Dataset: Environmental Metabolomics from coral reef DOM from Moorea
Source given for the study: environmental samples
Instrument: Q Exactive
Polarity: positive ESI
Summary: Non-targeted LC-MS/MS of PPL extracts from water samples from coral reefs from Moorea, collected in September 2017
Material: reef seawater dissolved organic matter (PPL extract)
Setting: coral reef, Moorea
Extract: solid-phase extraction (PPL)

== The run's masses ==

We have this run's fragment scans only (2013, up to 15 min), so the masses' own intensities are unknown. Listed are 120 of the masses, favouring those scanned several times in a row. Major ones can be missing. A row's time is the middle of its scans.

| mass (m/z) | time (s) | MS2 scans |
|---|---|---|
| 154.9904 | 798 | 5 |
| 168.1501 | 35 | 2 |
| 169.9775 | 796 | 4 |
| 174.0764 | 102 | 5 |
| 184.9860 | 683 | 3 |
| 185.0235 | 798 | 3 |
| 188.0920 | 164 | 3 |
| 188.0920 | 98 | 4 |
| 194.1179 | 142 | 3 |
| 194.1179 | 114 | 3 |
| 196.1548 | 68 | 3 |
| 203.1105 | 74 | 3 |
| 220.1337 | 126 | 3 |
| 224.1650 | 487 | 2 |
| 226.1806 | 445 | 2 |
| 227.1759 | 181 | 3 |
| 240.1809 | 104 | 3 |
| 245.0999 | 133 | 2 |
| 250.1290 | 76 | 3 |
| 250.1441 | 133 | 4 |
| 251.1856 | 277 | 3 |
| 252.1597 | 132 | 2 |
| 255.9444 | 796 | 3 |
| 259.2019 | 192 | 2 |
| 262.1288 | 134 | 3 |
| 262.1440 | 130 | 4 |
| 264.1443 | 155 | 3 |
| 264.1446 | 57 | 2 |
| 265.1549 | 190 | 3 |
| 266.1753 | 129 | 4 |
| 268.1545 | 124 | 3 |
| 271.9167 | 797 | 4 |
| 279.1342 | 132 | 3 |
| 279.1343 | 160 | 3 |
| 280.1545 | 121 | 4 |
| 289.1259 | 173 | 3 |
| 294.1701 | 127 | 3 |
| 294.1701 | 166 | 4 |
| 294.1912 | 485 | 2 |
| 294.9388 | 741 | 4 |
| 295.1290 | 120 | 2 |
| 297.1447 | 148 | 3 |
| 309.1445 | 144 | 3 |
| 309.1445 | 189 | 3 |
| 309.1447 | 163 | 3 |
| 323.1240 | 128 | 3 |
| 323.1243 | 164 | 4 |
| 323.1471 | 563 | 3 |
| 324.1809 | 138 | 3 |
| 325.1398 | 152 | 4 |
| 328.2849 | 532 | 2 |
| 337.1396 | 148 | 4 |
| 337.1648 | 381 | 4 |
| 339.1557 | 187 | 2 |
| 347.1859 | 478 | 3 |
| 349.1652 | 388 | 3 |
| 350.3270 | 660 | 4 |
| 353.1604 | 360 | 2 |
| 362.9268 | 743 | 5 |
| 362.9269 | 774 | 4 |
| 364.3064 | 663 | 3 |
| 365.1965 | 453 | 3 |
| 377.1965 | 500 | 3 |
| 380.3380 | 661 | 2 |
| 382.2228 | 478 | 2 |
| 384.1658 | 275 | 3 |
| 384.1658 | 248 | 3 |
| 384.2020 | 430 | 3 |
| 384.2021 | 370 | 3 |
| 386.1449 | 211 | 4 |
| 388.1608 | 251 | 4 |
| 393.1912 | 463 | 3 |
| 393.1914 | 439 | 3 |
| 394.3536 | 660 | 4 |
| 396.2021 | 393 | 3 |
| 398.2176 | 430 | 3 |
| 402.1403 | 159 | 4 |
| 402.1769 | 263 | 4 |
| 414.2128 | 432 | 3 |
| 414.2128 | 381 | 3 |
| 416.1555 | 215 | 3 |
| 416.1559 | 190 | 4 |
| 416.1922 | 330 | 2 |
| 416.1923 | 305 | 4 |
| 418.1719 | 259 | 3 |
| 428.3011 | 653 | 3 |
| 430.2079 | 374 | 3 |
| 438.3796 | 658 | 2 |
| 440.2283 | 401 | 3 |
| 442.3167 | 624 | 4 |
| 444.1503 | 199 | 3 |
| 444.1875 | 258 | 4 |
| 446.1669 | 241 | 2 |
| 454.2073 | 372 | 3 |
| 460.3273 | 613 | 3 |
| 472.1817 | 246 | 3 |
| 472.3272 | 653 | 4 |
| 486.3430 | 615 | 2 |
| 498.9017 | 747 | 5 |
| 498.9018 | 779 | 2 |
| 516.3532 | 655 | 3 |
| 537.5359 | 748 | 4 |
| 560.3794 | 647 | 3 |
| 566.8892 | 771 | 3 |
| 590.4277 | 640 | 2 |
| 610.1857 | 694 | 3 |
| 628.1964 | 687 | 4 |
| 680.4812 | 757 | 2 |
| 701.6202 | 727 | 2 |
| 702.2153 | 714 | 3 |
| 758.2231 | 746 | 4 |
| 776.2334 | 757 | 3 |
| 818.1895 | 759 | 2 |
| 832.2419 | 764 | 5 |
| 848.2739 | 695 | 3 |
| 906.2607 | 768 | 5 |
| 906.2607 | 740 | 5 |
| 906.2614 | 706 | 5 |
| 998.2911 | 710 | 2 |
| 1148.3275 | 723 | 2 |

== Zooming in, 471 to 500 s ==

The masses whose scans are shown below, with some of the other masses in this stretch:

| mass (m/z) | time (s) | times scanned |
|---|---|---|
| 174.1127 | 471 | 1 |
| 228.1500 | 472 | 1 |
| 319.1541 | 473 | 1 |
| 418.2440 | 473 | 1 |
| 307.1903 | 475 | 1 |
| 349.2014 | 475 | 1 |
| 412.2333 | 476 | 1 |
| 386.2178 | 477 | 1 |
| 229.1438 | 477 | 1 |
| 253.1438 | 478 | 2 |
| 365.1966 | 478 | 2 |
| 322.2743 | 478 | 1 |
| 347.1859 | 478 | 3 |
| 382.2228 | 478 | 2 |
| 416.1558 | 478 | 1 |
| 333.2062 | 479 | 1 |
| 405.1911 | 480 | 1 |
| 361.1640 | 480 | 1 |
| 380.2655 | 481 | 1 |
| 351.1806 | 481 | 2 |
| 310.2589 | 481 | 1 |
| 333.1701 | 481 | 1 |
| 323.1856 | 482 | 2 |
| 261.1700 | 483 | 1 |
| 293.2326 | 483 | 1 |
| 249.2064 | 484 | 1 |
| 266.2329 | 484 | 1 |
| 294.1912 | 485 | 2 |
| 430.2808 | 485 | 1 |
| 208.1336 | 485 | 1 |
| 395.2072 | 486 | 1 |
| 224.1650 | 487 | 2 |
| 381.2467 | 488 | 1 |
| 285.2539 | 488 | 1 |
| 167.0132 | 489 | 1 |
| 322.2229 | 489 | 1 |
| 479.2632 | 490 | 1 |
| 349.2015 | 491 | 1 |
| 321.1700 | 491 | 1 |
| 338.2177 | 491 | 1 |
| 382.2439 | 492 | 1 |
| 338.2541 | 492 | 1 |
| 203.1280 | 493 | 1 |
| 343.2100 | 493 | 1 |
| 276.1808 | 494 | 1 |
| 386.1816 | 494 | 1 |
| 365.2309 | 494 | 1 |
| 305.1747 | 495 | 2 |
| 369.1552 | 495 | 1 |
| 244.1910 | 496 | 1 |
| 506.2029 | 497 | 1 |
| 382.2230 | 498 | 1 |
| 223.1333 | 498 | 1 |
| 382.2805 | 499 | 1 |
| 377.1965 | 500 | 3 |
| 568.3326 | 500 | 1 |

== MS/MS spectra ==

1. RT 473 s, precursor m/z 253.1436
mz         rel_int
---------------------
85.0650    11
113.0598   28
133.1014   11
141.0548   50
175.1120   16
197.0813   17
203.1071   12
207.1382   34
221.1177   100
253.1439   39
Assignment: C14H21O4+; most likely C14H20O4 as [M+H]+. No structure assigned. Confidence 0.83.
Annotated peaks: 85.0650 = C5H9O+ | 113.0598 = C6H9O2+ | 133.1014 = C10H13+ | 141.0548 = C7H9O3+ | 175.1120 = C12H15O+ | 197.0813 = C10H13O4+ | 203.1071 = C13H15O2+ | 207.1382 = C13H19O2+ | 221.1177 = C13H17O3+ | 253.1439 = precursor

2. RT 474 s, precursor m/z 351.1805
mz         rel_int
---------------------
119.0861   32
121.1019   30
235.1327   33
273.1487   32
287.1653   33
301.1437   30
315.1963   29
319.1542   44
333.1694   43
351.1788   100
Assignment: C19H27O6+; most likely C19H26O6 as [M+H]+. No structure assigned. Confidence 0.88.
Annotated peaks: 119.0861 = C9H11+ | 121.1019 = C9H13+ | 235.1327 = C14H19O3+ | 273.1487 = C17H21O3+ | 287.1653 = C18H23O3+ | 301.1437 = C18H21O4+ | 319.1542 = C18H23O5+ | 333.1694 = C19H25O5+ | 351.1788 = precursor

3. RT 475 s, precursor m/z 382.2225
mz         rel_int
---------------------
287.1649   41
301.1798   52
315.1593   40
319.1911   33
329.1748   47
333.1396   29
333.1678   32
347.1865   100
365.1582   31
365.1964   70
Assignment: C20H32NO6+; most likely C20H28O6 as [M+NH4]+. No structure assigned. Confidence 0.93.
Annotated peaks: 287.1649 = C18H23O3+ | 301.1798 = C19H25O3+ | 315.1593 = C19H23O4+ | 319.1911 = C19H27O4+ | 329.1748 = C20H25O4+ | 347.1865 = C20H27O5+ | 365.1964 = C20H29O6+

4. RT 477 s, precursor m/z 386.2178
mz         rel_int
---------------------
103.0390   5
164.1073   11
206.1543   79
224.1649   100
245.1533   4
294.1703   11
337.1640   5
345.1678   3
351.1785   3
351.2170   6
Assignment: C19H32NO7+; most likely C19H31NO7 as [M+H]+. No structure assigned. Confidence 0.93.
Annotated peaks: 103.0390 = C4H7O3+ | 164.1073 = C10H14NO+ | 206.1543 = C13H20NO+ | 224.1649 = C13H22NO2+ | 294.1703 = C16H24NO4+ | 337.1640 = C18H25O6+

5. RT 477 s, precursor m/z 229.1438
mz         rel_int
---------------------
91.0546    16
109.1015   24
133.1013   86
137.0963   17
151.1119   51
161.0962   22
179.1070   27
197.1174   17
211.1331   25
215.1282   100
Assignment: C12H21O4+; most likely C12H20O4 as [M+H]+. No structure assigned. Confidence 0.98.
Annotated peaks: 91.0546 = C7H7+ | 109.1015 = C8H13+ | 133.1013 = C10H13+ | 137.0963 = C9H13O+ | 151.1119 = C10H15O+ | 161.0962 = C11H13O+ | 179.1070 = C11H15O2+ | 197.1174 = C11H17O3+ | 211.1331 = C12H19O3+ | 215.1282 = C11H19O4+

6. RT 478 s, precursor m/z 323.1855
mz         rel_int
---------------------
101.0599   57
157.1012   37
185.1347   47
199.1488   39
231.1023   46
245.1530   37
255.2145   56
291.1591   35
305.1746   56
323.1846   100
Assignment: The ion is C18H27O5+. Confidence 0.96.
Annotated peaks: 101.0599 = C5H9O2+ | 157.1012 = C12H13+ | 199.1488 = C15H19+ | 245.1530 = C16H21O2+ | 291.1591 = C17H23O4+ | 305.1746 = C18H25O4+ | 323.1846 = precursor

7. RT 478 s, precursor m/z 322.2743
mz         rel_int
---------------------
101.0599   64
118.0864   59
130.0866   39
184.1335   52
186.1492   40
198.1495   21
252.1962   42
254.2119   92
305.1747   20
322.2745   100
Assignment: C20H36NO2+; most likely C20H35NO2 as [M+H]+. No structure assigned. Confidence 0.88.
Annotated peaks: 101.0599 = C5H9O2+ | 118.0864 = C5H12NO2+ | 130.0866 = C6H12NO2+ | 184.1335 = C10H18NO2+ | 186.1492 = C10H20NO2+ | 198.1495 = C11H20NO2+ | 252.1962 = C15H26NO2+ | 254.2119 = C15H28NO2+ | 322.2745 = precursor

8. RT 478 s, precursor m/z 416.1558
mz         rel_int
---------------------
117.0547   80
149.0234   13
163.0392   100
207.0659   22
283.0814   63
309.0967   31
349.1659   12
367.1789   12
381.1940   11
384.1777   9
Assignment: C18H26NO10+; most likely C18H22O10 as [M+NH4]+. No structure assigned. Confidence 0.92.
Annotated peaks: 117.0547 = C5H9O3+ | 149.0234 = C8H5O3+ | 163.0392 = C9H7O3+ | 207.0659 = C11H11O4+ | 283.0814 = C13H15O7+ | 309.0967 = C15H17O7+

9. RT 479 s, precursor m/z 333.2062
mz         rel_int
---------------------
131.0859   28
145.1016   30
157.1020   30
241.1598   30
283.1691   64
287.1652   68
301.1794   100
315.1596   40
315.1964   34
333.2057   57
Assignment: The ion is C20H29O4+. Confidence 1.00.
Annotated peaks: 131.0859 = C10H11+ | 145.1016 = C11H13+ | 157.1020 = C12H13+ | 241.1598 = C17H21O+ | 283.1691 = C19H23O2+ | 287.1652 = C18H23O3+ | 301.1794 = C19H25O3+ | 315.1964 = C20H27O3+ | 333.2057 = precursor

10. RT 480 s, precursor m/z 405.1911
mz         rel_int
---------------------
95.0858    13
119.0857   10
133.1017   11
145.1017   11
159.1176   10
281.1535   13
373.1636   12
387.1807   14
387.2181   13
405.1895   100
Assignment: C22H29O7+; most likely C22H28O7 as [M+H]+. No structure assigned. Confidence 0.83.
Annotated peaks: 95.0858 = C7H11+ | 119.0857 = C9H11+ | 133.1017 = C10H13+ | 145.1017 = C11H13+ | 159.1176 = C12H15+ | 281.1535 = C19H21O2+ | 373.1636 = C21H25O6+ | 387.1807 = C22H27O6+ | 405.1895 = precursor

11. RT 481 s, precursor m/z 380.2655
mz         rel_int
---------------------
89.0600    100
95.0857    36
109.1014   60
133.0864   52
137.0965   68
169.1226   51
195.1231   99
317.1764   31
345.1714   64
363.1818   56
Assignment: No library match. Formula candidates: C18H38NO7+, score 0.48. By mass alone: 169.1226 C10H17O2+, 137.0965 C9H13O+, 133.0864 C6H13O3+, 109.1014 C8H13+, 95.0857 C7H11+, 89.0600 C4H9O2+.

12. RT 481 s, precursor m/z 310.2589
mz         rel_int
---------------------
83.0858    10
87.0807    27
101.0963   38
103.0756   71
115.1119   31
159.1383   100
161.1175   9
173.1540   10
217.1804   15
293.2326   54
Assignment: C15H36NO5+; most likely C15H32O5 as [M+NH4]+. No structure assigned. Confidence 0.96. Likely class: Organooxygen compounds.
Possible structures for C15H32O5 [M+NH4]+ (probability): 7% CCCCOCCCOCCCOCCOCCCO (in silico) | 4% CCCCOCCCOCCCOCCOCCOC (in silico) | 89% something else
Annotated peaks: 83.0858 = C6H11+ | 87.0807 = C5H11O+ | 101.0963 = C6H13O+ | 103.0756 = C5H11O2+ | 115.1119 = C7H15O+ | 159.1383 = C9H19O2+ | 161.1175 = C8H17O3+ | 217.1804 = C12H25O3+ | 293.2326 = C15H33O5+

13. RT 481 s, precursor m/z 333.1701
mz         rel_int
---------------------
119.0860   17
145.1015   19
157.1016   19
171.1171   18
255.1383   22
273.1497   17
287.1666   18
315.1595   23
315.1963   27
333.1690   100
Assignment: Comes out with scan 2, and the two masses fit one molecule, C19H26O6, as [M+H]+ there and [M+H-H2O]+ here. The ion is then C19H25O5+.
Annotated peaks: 119.0860 = C9H11+ | 145.1015 = C11H13+ | 157.1016 = C12H13+ | 171.1171 = C13H15+ | 255.1383 = C17H19O2+ | 273.1497 = C17H21O3+ | 315.1595 = C19H23O4+ | 333.1690 = precursor

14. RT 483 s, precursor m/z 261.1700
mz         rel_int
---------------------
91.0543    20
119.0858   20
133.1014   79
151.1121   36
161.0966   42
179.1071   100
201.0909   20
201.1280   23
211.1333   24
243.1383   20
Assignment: C13H25O5+; most likely C13H24O5 as [M+H]+. No structure assigned. Confidence 0.97.
Annotated peaks: 91.0543 = C7H7+ | 119.0858 = C9H11+ | 133.1014 = C10H13+ | 151.1121 = C10H15O+ | 161.0966 = C11H13O+ | 179.1071 = C11H15O2+ | 211.1333 = C12H19O3+

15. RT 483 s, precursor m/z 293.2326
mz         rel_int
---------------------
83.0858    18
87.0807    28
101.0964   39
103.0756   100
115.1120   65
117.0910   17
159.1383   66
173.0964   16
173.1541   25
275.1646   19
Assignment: Comes out with scan 12, and the two masses fit one molecule, C15H32O5, as [M+NH4]+ there and [M+H]+ here. So this ion is probably C15H33O5+.
Annotated peaks: 83.0858 = C6H11+ | 87.0807 = C5H11O+ | 101.0964 = C6H13O+ | 103.0756 = C5H11O2+ | 115.1120 = C7H15O+ | 117.0910 = C6H13O2+ | 159.1383 = C9H19O2+ | 173.1541 = C10H21O2+

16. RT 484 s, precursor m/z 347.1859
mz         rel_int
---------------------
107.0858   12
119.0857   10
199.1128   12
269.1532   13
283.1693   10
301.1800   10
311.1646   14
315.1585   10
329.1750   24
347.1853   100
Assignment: The ion is C20H27O5+. Confidence 0.99.
Annotated peaks: 107.0858 = C8H11+ | 119.0857 = C9H11+ | 199.1128 = C14H15O+ | 269.1532 = C18H21O2+ | 283.1693 = C19H23O2+ | 301.1800 = C19H25O3+ | 311.1646 = C20H23O3+ | 315.1585 = C19H23O4+ | 329.1750 = C20H25O4+ | 347.1853 = precursor

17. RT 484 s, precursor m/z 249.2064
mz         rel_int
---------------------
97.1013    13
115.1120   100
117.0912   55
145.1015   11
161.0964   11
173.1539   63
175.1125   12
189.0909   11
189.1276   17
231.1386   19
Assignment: C13H29O4+; most likely C13H28O4 as [M+H]+. No structure assigned. Confidence 0.99.
Annotated peaks: 97.1013 = C7H13+ | 115.1120 = C7H15O+ | 117.0912 = C6H13O2+ | 173.1539 = C10H21O2+

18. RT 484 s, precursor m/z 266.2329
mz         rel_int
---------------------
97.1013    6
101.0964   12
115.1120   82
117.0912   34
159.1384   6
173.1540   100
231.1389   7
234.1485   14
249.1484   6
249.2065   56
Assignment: Elutes with scan 17, and the two masses fit one molecule, C13H28O4, as [M+H]+ there and [M+NH4]+ here. Likely Tri(propylene glycol) butyl ether, CCCCOCC(C)OCC(C)OCC(C)O (C13H28O4, [M+NH4]+). Confidence 0.70.
Possible structures for C13H28O4 [M+NH4]+ (probability): 70% Tri(propylene glycol) butyl ether, CCCCOCC(C)OCC(C)OCC(C)O | 8% 3-[3-(3-butoxypropoxy)propoxy]propan-1-ol, CCCCOCCCOCCCOCCCO | 22% something else
Annotated peaks: 97.1013 = C7H13+ | 101.0964 = C6H13O+ | 115.1120 = C7H15O+ | 117.0912 = C6H13O2+ | 173.1540 = C10H21O2+ | 249.2065 = C13H29O4+

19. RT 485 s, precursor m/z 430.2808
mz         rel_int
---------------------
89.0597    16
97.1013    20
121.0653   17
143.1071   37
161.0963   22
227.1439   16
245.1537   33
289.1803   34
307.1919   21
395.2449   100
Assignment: C22H40NO7+; most likely C22H36O7 as [M+NH4]+. No structure assigned. Confidence 0.88.
Annotated peaks: 89.0597 = C4H9O2+ | 97.1013 = C7H13+ | 121.0653 = C8H9O+ | 143.1071 = C8H15O2+ | 161.0963 = C11H13O+ | 227.1439 = C16H19O+ | 395.2449 = C22H35O6+

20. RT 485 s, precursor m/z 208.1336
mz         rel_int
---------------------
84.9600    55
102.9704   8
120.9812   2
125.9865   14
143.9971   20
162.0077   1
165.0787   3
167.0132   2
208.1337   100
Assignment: Best ion formula, uncertain: C12H18NO2+.

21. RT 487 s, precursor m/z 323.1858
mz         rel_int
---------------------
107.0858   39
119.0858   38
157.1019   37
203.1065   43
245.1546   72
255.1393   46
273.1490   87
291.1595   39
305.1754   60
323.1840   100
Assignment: The ion is C18H27O5+. Confidence 1.00.
Annotated peaks: 107.0858 = C8H11+ | 119.0858 = C9H11+ | 157.1019 = C12H13+ | 203.1065 = C13H15O2+ | 245.1546 = C16H21O2+ | 255.1393 = C17H19O2+ | 273.1490 = C17H21O3+ | 291.1595 = C17H23O4+ | 305.1754 = C18H25O4+ | 323.1840 = precursor

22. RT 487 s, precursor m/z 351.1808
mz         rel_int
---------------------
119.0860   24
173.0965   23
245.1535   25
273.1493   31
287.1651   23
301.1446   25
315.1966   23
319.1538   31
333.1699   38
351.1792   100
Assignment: C19H27O6+; most likely C19H26O6 as [M+H]+. No structure assigned. Confidence 0.88.
Annotated peaks: 119.0860 = C9H11+ | 173.0965 = C12H13O+ | 245.1535 = C16H21O2+ | 273.1493 = C17H21O3+ | 287.1651 = C18H23O3+ | 301.1446 = C18H21O4+ | 319.1538 = C18H23O5+ | 333.1699 = C19H25O5+ | 351.1792 = precursor

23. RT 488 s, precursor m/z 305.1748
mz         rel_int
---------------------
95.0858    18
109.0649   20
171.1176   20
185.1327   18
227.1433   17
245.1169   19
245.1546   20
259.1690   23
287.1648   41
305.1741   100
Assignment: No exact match. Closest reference: parthenolide, C=C1C(=O)OC2C1CCC(C)=CCCC1(C)OC21 ([M+H]+ 249.1485), shifted by +56.0262 (+C3H4O). (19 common, 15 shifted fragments) That gives C18H24O4 ([M+H]+). The scaffold is a hypothesis.
Annotated peaks: 95.0858 = C7H11+ | 109.0649 = C7H9O+ | 171.1176 = C13H15+ | 185.1327 = C14H17+ | 227.1433 = C16H19O+ | 245.1169 = C15H17O3+ | 245.1546 = C16H21O2+ | 259.1690 = C17H23O2+ | 287.1648 = C18H23O3+ | 305.1741 = precursor

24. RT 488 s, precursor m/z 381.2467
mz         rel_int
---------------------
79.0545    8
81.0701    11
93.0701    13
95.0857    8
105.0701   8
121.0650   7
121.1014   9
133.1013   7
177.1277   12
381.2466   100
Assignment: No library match. Formula candidates: C22H37O3S+, score 0.50. By mass alone: 133.1013 C10H13+, 121.1014 C9H13+, 121.0650 C8H9O+, 105.0701 C8H9+, 95.0857 C7H11+, 93.0701 C7H9+, 81.0701 C6H9+, 79.0545 C6H7+.

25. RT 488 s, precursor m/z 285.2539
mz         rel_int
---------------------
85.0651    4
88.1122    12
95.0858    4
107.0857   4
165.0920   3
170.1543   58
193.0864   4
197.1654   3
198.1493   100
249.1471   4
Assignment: Tentatively N,N'-dipentylhexanediamide, CCCCCNC(=O)CCCCC(=O)NCCCCC (C16H32N2O2, [M+H]+). Confidence 0.56. Likely class: Fatty Acyls.
Possible structures for C16H32N2O2 [M+H]+ (probability): 56% N,N'-dipentylhexanediamide, CCCCCNC(=O)CCCCC(=O)NCCCCC | 6% N,N'-bis(3-methylbutyl)hexanediamide, CC(C)CCNC(=O)CCCCC(=O)NCCC(C)C | 38% something else
Annotated peaks: 85.0651 = C5H9O+ | 88.1122 = C5H14N+ | 107.0857 = C8H11+ | 170.1543 = C10H20NO+ | 198.1493 = C11H20NO2+

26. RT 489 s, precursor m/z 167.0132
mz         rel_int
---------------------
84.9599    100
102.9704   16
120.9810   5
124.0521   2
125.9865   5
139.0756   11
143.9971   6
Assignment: Likely inorganic or metal-containing ion. Confidence 0.80.

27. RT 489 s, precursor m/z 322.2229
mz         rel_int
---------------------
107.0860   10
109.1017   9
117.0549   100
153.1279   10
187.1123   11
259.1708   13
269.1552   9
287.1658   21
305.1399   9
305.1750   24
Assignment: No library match. Formula candidates: C15H32NO6+, score 0.26. By mass alone: 117.0549 C5H9O3+, 109.1017 C8H13+, 107.0860 C8H11+.

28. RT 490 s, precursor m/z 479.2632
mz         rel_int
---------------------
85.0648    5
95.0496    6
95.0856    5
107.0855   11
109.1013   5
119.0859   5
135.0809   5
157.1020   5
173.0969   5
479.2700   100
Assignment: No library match. No confident formula. By mass alone: 157.1020 C12H13+, 135.0809 C9H11O+, 119.0859 C9H11+, 109.1013 C8H13+, 107.0855 C8H11+, 95.0856 C7H11+, 95.0496 C6H7O+, 85.0648 C5H9O+.

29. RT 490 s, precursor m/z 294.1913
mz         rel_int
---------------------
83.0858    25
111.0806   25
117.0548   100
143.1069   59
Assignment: Best ion formula, uncertain: C13H28NO6+. Confidence 0.84.
Annotated peaks: 83.0858 = C6H11+ | 111.0806 = C7H11O+ | 117.0548 = C5H9O3+ | 143.1069 = C8H15O2+

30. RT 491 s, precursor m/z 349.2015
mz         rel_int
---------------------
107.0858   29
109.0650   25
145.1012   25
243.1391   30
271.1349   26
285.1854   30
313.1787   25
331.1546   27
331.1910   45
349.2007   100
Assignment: C20H29O5+; most likely C20H28O5 as [M+H]+. No structure assigned. Confidence 0.71.
Annotated peaks: 107.0858 = C8H11+ | 109.0650 = C7H9O+ | 145.1012 = C11H13+ | 243.1391 = C16H19O2+ | 285.1854 = C19H25O2+ | 331.1910 = C20H27O4+ | 349.2007 = precursor

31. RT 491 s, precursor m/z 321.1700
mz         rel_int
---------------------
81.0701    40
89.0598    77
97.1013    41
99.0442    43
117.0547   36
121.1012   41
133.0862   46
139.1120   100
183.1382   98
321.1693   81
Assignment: C18H25O5+; most likely C18H24O5 as [M+H]+. No structure assigned. Confidence 0.80.
Annotated peaks: 81.0701 = C6H9+ | 97.1013 = C7H13+ | 99.0442 = C5H7O2+ | 117.0547 = C5H9O3+ | 121.1012 = C9H13+ | 139.1120 = C9H15O+ | 183.1382 = C11H19O2+ | 321.1693 = precursor

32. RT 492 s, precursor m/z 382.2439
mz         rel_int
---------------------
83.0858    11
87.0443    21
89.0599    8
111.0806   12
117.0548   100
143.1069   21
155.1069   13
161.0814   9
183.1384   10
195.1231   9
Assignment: C17H36NO8+; most likely C17H32O8 as [M+NH4]+. No structure assigned. Confidence 0.93. Likely class: Carboxylic acids and derivatives.
Annotated peaks: 83.0858 = C6H11+ | 87.0443 = C4H7O2+ | 89.0599 = C4H9O2+ | 111.0806 = C7H11O+ | 117.0548 = C5H9O3+ | 143.1069 = C8H15O2+ | 155.1069 = C9H15O2+ | 161.0814 = C7H13O4+ | 183.1384 = C11H19O2+ | 195.1231 = C8H19O5+

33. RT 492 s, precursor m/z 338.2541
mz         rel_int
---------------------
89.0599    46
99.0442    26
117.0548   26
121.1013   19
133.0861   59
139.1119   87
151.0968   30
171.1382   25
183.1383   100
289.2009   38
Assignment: C16H36NO6+; most likely C16H32O6 as [M+NH4]+. No structure assigned. Confidence 0.99. Likely class: Fatty Acyls.
Annotated peaks: 89.0599 = C4H9O2+ | 99.0442 = C5H7O2+ | 117.0548 = C5H9O3+ | 121.1013 = C9H13+ | 133.0861 = C6H13O3+ | 139.1119 = C9H15O+ | 151.0968 = C6H15O4+ | 171.1382 = C10H19O2+ | 183.1383 = C11H19O2+ | 289.2009 = C15H29O5+

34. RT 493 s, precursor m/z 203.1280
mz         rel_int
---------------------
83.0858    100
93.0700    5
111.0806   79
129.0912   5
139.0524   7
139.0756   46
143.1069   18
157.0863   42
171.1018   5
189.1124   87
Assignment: C10H19O4+; most likely C10H18O4 as [M+H]+. No structure assigned. Confidence 0.99.
Possible structures for C10H18O4 [M+H]+ (probability): 18% 8-ethoxy-8-oxooctanoic acid, CCOC(=O)CCCCCCC(=O)O | 13% Dimethyl suberate, COC(=O)CCCCCCC(=O)OC | 9% Sebacic acid, O=C(O)CCCCCCCCC(=O)O | 8% COC(=O)CCCCCCCC(=O)O | 52% something else
Annotated peaks: 83.0858 = C6H11+ | 93.0700 = C7H9+ | 111.0806 = C7H11O+ | 129.0912 = C7H13O2+ | 139.0756 = C8H11O2+ | 143.1069 = C8H15O2+ | 157.0863 = C8H13O3+ | 171.1018 = C9H15O3+ | 189.1124 = C9H17O4+

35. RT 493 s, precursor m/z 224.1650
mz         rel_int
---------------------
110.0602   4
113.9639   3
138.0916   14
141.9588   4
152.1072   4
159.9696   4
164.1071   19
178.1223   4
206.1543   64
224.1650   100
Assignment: C13H22NO2+; most likely C13H21NO2 as [M+H]+. No structure assigned. Confidence 0.85.
Annotated peaks: 110.0602 = C6H8NO+ | 138.0916 = C8H12NO+ | 152.1072 = C9H14NO+ | 164.1071 = C10H14NO+ | 178.1223 = C11H16NO+ | 206.1543 = C13H20NO+ | 224.1650 = precursor

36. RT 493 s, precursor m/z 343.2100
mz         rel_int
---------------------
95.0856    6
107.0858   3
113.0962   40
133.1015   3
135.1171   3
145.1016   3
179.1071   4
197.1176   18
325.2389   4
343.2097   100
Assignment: Elutes with scan 33, and the two masses fit one molecule, C16H32O6, as [M+NH4]+ there and [M+Na]+ here. That would make the ion C16H32NaO6+.
Annotated peaks: 95.0856 = C7H11+ | 107.0858 = C8H11+ | 113.0962 = C7H13O+ | 133.1015 = C10H13+ | 135.1171 = C10H15+ | 145.1016 = C11H13+ | 179.1071 = C11H15O2+ | 343.2097 = precursor

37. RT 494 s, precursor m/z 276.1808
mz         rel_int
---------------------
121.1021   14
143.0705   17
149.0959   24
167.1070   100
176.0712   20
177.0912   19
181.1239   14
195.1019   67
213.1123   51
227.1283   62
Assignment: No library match. Formula candidates: C13H26NO5+, score 0.77. Assuming C13H26NO5+: fragments: 227.1283 C12H19O4+, 213.1123 C11H17O4+, 195.1019 C11H15O3+, 177.0912 C11H13O2+, 167.1070 C10H15O2+, 149.0959 C10H13O+, 143.0705 C7H11O3+, 121.1021 C9H13+.

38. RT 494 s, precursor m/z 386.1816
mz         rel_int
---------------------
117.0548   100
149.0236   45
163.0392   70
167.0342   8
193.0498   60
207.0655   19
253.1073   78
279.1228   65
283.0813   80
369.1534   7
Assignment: C18H28NO8+; most likely C18H24O8 as [M+NH4]+. No structure assigned. Confidence 0.97. Likely class: Benzene and substituted derivatives.
Annotated peaks: 117.0548 = C5H9O3+ | 149.0236 = C8H5O3+ | 163.0392 = C9H7O3+ | 167.0342 = C8H7O4+ | 193.0498 = C10H9O4+ | 207.0655 = C11H11O4+ | 253.1073 = C13H17O5+ | 279.1228 = C15H19O5+ | 283.0813 = C13H15O7+ | 369.1534 = C18H25O8+

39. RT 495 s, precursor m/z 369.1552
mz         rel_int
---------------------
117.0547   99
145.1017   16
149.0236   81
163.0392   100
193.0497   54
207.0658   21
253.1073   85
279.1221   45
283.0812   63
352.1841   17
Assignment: C18H25O8+; most likely C18H24O8 as [M+H]+. No structure assigned. Confidence 0.86.
Annotated peaks: 117.0547 = C5H9O3+ | 145.1017 = C11H13+ | 149.0236 = C8H5O3+ | 163.0392 = C9H7O3+ | 193.0497 = C10H9O4+ | 207.0658 = C11H11O4+ | 253.1073 = C13H17O5+ | 279.1221 = C15H19O5+ | 283.0812 = C13H15O7+

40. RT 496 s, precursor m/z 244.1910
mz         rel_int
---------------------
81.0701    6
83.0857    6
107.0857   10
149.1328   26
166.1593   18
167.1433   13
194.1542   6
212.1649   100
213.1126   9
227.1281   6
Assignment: C13H26NO3+; most likely C13H25NO3 as [M+H]+. No structure assigned. Confidence 0.99.
Annotated peaks: 81.0701 = C6H9+ | 83.0857 = C6H11+ | 107.0857 = C8H11+ | 149.1328 = C11H17+ | 166.1593 = C11H20N+ | 167.1433 = C11H19O+ | 194.1542 = C12H20NO+ | 212.1649 = C12H22NO2+

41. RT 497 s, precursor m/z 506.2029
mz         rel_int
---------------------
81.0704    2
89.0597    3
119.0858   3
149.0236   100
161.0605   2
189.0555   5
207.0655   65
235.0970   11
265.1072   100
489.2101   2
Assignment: C25H32NO10+; most likely C25H28O10 as [M+NH4]+. No structure assigned. Confidence 0.94. Likely class: Carboxylic acids and derivatives.
Possible structures for C25H28O10 [M+NH4]+ (probability): 6% CC(O)COC(=O)c1ccc(C(=O)OCC(C)OC(=O)c2ccc(C(=O)OCC(C)O)cc2)cc1 | 4% CC(O)COC(=O)c1ccccc1C(=O)OCC(C)OC(=O)c1ccccc1C(=O)OCC(C)O (in silico) | 90% something else
Annotated peaks: 149.0236 = C8H5O3+ | 189.0555 = C11H9O3+ | 207.0655 = C11H11O4+ | 235.0970 = C13H15O4+ | 265.1072 = C14H17O5+

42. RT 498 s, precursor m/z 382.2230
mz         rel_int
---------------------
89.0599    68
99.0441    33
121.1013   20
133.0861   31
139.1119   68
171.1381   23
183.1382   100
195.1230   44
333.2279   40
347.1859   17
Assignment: C20H32NO6+; most likely C20H28O6 as [M+NH4]+. No structure assigned. Confidence 1.00.
Annotated peaks: 89.0599 = C4H9O2+ | 99.0441 = C5H7O2+ | 121.1013 = C9H13+ | 133.0861 = C6H13O3+ | 139.1119 = C9H15O+ | 171.1381 = C10H19O2+ | 183.1382 = C11H19O2+ | 195.1230 = C8H19O5+ | 347.1859 = C20H27O5+

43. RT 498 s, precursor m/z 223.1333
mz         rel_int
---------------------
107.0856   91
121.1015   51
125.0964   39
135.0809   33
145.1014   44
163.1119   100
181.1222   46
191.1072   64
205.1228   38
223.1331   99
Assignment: The ion is C13H19O3+. Confidence 1.00.
Annotated peaks: 107.0856 = C8H11+ | 121.1015 = C9H13+ | 125.0964 = C8H13O+ | 135.0809 = C9H11O+ | 145.1014 = C11H13+ | 163.1119 = C11H15O+ | 181.1222 = C11H17O2+ | 191.1072 = C12H15O2+ | 205.1228 = C13H17O2+ | 223.1331 = precursor

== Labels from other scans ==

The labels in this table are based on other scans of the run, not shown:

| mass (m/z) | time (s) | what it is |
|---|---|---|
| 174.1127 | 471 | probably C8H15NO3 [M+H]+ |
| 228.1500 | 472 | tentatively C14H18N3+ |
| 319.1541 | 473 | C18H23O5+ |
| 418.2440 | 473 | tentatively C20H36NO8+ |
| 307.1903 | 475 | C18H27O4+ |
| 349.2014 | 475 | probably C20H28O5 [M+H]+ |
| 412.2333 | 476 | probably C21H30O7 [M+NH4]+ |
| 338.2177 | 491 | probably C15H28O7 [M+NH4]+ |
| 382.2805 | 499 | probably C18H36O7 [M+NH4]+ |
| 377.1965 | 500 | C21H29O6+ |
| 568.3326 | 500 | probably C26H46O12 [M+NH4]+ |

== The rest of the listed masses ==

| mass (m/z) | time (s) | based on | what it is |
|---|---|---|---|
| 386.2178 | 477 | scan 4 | probably C19H31NO7 [M+H]+ |
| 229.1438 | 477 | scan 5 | probably C12H20O4 [M+H]+ |
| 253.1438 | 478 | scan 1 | probably C14H20O4 [M+H]+ |
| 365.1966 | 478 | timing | probably [M+H]+ of the molecule that gives 382.2228 (C20H28O6) |
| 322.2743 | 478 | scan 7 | probably C20H35NO2 [M+H]+ |
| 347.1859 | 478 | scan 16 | C20H27O5+ |
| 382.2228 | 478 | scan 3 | probably C20H28O6 [M+NH4]+ |
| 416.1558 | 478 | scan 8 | probably C18H22O10 [M+NH4]+ |
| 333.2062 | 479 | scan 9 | C20H29O4+ |
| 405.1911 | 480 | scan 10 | probably C22H28O7 [M+H]+ |
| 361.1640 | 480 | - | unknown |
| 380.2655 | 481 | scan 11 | unknown |
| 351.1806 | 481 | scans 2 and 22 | probably C19H26O6 [M+H]+ |
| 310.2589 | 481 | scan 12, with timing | probably [M+NH4]+ of the molecule that gives 293.2326 (C15H32O5) |
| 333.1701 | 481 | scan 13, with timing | probably [M+H-H2O]+ of the molecule that gives 351.1806 (C19H26O6) |
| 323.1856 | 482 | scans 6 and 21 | C18H27O5+ |
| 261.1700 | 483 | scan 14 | probably C13H24O5 [M+H]+ |
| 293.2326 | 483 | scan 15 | probably C15H32O5 [M+H]+ |
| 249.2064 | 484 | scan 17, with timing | probably [M+H]+ of the molecule that gives 266.2329 (likely Tri(propylene glycol) butyl ether), usually a lab contaminant |
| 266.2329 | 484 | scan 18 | likely Tri(propylene glycol) butyl ether, C13H28O4 [M+NH4]+, usually a lab contaminant |
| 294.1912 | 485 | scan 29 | tentatively C13H28NO6+ |
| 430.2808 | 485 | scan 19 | probably C22H36O7 [M+NH4]+ |
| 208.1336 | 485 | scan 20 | tentatively C12H18NO2+ |
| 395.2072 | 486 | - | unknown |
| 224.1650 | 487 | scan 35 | probably C13H21NO2 [M+H]+ |
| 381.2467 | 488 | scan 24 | unknown |
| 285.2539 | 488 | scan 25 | tentatively N,N'-dipentylhexanediamide, C16H32N2O2 [M+H]+, usually a lab contaminant |
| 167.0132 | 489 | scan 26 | probably an inorganic or metal-containing ion |
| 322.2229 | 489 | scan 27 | unknown |
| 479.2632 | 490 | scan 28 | unknown |
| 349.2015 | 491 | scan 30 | probably C20H28O5 [M+H]+ |
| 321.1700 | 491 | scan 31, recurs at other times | probably C18H24O5 [M+H]+ (perhaps background, or a peak's tail) |
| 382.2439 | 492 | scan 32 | probably C17H32O8 [M+NH4]+ |
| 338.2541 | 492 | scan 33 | probably C16H32O6 [M+NH4]+ |
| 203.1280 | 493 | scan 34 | probably C10H18O4 [M+H]+ |
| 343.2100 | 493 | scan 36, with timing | probably [M+Na]+ of the molecule that gives 338.2541 (C16H32O6) |
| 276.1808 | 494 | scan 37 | unknown |
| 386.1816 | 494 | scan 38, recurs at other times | probably C18H24O8 [M+NH4]+ (perhaps background, or a peak's tail) |
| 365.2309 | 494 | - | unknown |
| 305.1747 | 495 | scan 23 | probably C18H24O4 [M+H]+ |
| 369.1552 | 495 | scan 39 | probably C18H24O8 [M+H]+ |
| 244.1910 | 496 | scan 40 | probably C13H25NO3 [M+H]+ |
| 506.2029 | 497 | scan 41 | probably C25H28O10 [M+NH4]+ |
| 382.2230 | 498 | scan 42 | probably C20H28O6 [M+NH4]+ |
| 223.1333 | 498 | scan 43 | C13H19O3+ |

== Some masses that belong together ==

- At 478 s, 2 masses probably come from one molecule, C20H28O6: 382.2228 [M+NH4]+ and 365.1966 [M+H]+.
- At 481 s, 2 masses probably come from one molecule, C19H26O6: 351.1806 [M+H]+ and 333.1701 [M+H-H2O]+.
- At 483 s, 2 masses probably come from one molecule, C15H32O5: 293.2326 [M+H]+ and 310.2589 [M+NH4]+.
- At 484 s, 2 masses probably come from one molecule, likely Tri(propylene glycol) butyl ether (C13H28O4), usually a lab contaminant: 266.2329 [M+NH4]+ and 249.2064 [M+H]+.
- At 492 s, 2 masses probably come from one molecule, C16H32O6: 338.2541 [M+NH4]+ and 343.2100 [M+Na]+.